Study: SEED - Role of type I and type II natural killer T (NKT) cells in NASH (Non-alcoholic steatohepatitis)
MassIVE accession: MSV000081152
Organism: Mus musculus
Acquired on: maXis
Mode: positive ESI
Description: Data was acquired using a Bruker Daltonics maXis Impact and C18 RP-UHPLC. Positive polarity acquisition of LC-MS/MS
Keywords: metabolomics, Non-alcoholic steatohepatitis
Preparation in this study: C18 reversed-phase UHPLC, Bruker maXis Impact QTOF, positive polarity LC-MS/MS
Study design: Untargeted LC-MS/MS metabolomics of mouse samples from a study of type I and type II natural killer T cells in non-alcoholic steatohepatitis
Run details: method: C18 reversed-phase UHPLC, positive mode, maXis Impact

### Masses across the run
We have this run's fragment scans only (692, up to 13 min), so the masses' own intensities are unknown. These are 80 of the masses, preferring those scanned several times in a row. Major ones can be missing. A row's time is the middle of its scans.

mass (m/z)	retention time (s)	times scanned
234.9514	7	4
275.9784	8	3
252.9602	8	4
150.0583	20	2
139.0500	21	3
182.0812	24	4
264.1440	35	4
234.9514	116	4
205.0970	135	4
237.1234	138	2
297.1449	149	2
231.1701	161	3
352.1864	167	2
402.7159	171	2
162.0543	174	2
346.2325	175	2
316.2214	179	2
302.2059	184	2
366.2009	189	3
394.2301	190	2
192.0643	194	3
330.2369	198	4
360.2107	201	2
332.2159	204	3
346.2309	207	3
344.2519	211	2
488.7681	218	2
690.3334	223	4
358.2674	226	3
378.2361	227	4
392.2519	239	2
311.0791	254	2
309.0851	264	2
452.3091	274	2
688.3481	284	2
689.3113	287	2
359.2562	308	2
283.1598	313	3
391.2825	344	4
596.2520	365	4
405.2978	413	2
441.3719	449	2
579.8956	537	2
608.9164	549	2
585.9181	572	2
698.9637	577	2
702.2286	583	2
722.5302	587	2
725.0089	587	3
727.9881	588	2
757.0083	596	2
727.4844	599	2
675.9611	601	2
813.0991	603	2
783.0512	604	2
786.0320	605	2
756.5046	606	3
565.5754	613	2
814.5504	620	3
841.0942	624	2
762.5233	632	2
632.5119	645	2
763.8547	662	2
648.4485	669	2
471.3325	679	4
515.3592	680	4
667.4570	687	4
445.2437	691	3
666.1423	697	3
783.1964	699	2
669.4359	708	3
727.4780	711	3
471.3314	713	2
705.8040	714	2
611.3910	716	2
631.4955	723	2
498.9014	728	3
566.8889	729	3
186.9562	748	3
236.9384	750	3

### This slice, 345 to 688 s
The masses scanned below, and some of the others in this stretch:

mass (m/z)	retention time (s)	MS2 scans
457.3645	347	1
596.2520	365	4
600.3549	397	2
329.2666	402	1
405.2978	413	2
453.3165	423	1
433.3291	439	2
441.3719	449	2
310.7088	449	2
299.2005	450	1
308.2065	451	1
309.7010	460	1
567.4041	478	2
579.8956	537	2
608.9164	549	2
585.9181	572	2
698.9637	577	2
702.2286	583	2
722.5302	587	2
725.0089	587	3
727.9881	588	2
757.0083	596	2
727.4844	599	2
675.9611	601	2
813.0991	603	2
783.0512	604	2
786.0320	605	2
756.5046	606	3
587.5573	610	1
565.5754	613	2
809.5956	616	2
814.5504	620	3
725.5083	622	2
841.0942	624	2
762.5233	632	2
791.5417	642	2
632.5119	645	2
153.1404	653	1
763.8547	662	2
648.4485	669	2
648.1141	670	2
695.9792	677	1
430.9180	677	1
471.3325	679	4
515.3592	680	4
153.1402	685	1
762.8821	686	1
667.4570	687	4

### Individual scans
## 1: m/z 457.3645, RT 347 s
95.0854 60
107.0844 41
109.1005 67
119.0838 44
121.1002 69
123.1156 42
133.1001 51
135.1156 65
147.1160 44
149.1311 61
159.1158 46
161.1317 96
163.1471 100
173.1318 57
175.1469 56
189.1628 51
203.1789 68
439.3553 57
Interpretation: Ion C30H49O3+, likely [M+H]+ of C30H48O3; structure open. (p = 0.73). Likely class: Prenol lipids.
Assigned peaks:
- 95.0854: C7H11+
- 107.0844: C8H11+
- 109.1005: C8H13+
- 121.1002: C9H13+
- 123.1156: C9H15+
- 133.1001: C10H13+
- 135.1156: C10H15+
- 147.1160: C11H15+
- 149.1311: C11H17+
- 159.1158: C12H15+
- 161.1317: C12H17+
- 163.1471: C12H19+
- 173.1318: C13H17+
- 175.1469: C13H19+
- 189.1628: C14H21+
- 203.1789: C15H23+
- 439.3553: C30H47O2+ (loss of H2O)

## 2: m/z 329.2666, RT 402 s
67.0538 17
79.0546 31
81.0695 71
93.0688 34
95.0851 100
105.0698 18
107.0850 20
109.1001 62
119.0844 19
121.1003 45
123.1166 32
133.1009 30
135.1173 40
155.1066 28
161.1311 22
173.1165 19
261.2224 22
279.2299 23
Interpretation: A weak lead: FA 18:1;O2 methyl ester, C19H36O4, [M+H]+. (p = 0.57).
Assigned peaks:
- 67.0538: C5H7+
- 79.0546: C6H7+
- 81.0695: C6H9+
- 93.0688: C7H9+
- 95.0851: C7H11+
- 105.0698: C8H9+
- 107.0850: C8H11+
- 109.1001: C8H13+
- 119.0844: C9H11+
- 121.1003: C9H13+
- 123.1166: C9H15+
- 133.1009: C10H13+
- 155.1066: C9H15O2+
- 161.1311: C12H17+
- 173.1165: C9H17O3+
- 279.2299: C18H31O2+

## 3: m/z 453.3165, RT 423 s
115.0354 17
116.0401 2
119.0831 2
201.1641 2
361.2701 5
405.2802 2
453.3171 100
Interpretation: Ion formula probably C24H46NaO6+. (p = 0.78).
Assigned peaks:
- 115.0354: C3H8NaO3+
- 453.3171: precursor

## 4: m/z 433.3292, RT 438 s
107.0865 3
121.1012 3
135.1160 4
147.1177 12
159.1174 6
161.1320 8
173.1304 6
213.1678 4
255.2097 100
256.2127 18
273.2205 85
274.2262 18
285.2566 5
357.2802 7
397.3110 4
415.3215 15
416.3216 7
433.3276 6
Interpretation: Ion formula probably C27H45O4+. This spectrum alone may not be enough to confirm it. (p = 0.74).
Assigned peaks:
- 161.1320: C12H17+
- 255.2097: C19H27+
- 273.2205: C19H29O+
- 285.2566: C21H33+
- 433.3276: precursor
Structure candidates for C27H44O4 [M+H]+, most likely first:
- Gitogenin, CC1CCC2(OC1)OC1CC3C4CCC5CC(O)C(O)CC5(C)C4CCC3(C)C1C2C (11%)
- CC1CCC2(OC1)OC1CC3C4CCC5C(O)C(O)CCC5(C)C4CCC3(C)C1C2C (7%)
- 5beta-spirostan-1beta,3alpha-diol, CC1CCC2(OC1)OC1CC3C4CCC5CC(O)CC(O)C5(C)C4CCC3(C)C1C2C (5%)
- other (77%)

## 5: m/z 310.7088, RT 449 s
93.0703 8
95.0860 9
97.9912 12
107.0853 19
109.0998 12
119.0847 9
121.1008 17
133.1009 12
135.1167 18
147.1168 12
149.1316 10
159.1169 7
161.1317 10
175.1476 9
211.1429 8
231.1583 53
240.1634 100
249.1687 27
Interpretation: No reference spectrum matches. No formula scored well. Fragments with one fitting formula: 109.0998 C8H13+, 107.0853 C8H11+, 95.0860 C7H11+, 93.0703 C7H9+.

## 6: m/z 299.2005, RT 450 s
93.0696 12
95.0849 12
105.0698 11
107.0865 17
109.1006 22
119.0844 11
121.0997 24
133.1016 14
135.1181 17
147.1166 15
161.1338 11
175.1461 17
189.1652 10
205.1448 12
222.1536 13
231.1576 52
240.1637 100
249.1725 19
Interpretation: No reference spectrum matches. No formula scored well. Fragments with one fitting formula: 147.1166 C11H15+, 121.0997 C9H13+, 119.0844 C9H11+, 109.1006 C8H13+, 105.0698 C8H9+, 95.0849 C7H11+, 93.0696 C7H9+.

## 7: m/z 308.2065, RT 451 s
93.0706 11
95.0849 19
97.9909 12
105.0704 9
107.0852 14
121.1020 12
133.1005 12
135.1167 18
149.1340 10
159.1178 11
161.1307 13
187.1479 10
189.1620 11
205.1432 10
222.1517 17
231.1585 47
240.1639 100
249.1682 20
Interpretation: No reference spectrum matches. No formula scored well. Fragments with one fitting formula: 107.0852 C8H11+, 95.0849 C7H11+.

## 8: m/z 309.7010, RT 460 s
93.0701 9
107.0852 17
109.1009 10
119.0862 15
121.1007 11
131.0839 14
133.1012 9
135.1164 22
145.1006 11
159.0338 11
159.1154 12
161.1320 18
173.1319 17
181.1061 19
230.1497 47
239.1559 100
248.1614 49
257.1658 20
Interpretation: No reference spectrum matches. No formula scored well. Fragments with one fitting formula: 109.1009 C8H13+, 107.0852 C8H11+, 93.0701 C7H9+.

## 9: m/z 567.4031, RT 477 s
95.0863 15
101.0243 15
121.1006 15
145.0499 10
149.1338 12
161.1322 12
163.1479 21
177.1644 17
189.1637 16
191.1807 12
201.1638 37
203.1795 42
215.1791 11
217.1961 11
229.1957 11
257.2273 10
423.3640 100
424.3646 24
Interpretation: Ion formula probably C36H55O5+. A better scan would help confirm this.

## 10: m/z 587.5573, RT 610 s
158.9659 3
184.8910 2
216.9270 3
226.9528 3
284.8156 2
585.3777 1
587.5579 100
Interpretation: Likely inorganic or metal-containing ion. A better scan would help confirm this. (p = 0.67)

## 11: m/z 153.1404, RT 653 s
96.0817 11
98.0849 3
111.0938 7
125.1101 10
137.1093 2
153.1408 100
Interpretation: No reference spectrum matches. No formula scored well. Mass differences fit C2H4 to 125.1101, C3H6 to 111.0938.

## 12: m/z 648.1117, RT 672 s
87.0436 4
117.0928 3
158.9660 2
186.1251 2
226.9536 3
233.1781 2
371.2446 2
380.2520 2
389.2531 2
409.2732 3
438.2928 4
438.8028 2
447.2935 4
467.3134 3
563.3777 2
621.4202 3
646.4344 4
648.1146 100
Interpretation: Likely inorganic or metal-containing ion. A better scan would help confirm this. (p = 0.76)

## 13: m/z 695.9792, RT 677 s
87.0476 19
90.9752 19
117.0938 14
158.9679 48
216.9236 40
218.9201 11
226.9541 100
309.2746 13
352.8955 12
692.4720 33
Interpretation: Likely inorganic or metal-containing ion. (p = 0.80)

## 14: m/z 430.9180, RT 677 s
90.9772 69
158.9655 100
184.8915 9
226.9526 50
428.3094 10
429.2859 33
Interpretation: Likely inorganic or metal-containing ion. (p = 0.80)

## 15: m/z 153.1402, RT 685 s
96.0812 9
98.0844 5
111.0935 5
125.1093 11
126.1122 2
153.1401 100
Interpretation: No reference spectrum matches. No formula scored well. Mass differences fit C2H4 to 125.1093, C3H6 to 111.0935. Fragments with one fitting formula: 96.0812 C6H10N+.

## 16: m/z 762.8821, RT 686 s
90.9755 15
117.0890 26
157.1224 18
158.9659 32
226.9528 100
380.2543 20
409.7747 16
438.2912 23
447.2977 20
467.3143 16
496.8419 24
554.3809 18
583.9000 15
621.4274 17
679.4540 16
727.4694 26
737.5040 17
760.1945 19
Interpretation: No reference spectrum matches. No formula scored well. Fragments with one fitting formula: 157.1224 C9H17O2+.

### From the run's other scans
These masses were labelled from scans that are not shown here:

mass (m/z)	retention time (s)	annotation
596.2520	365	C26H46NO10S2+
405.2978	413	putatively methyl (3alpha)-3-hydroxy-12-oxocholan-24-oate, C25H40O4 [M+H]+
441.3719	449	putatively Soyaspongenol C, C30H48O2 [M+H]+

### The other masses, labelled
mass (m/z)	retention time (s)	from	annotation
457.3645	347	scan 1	probably C30H48O3 [M+H]+
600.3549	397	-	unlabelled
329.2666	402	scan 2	tentatively FA 18:1;O2 methyl ester, C19H36O4 [M+H]+
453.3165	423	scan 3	tentatively C24H46NaO6+
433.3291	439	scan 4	tentatively C27H45O4+
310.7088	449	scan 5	unlabelled
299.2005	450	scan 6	unlabelled
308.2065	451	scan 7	unlabelled
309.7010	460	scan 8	unlabelled
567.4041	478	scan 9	tentatively C36H55O5+
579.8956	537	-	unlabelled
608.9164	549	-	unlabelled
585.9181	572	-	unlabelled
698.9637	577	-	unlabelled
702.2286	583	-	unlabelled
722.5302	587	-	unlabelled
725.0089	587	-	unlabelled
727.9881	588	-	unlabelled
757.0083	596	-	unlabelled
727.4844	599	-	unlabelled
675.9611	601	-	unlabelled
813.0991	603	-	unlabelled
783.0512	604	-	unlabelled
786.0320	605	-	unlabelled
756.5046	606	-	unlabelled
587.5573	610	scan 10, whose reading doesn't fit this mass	unlabelled
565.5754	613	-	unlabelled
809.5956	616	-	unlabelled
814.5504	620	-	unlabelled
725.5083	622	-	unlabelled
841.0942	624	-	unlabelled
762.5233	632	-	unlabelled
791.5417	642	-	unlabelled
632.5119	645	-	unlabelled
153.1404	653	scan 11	unlabelled
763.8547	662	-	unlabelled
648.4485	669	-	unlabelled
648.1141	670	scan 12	probably an inorganic or metal-containing ion
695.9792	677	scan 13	probably an inorganic or metal-containing ion
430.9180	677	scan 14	probably an inorganic or metal-containing ion
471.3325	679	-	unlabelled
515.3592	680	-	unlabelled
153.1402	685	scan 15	unlabelled
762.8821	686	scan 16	unlabelled
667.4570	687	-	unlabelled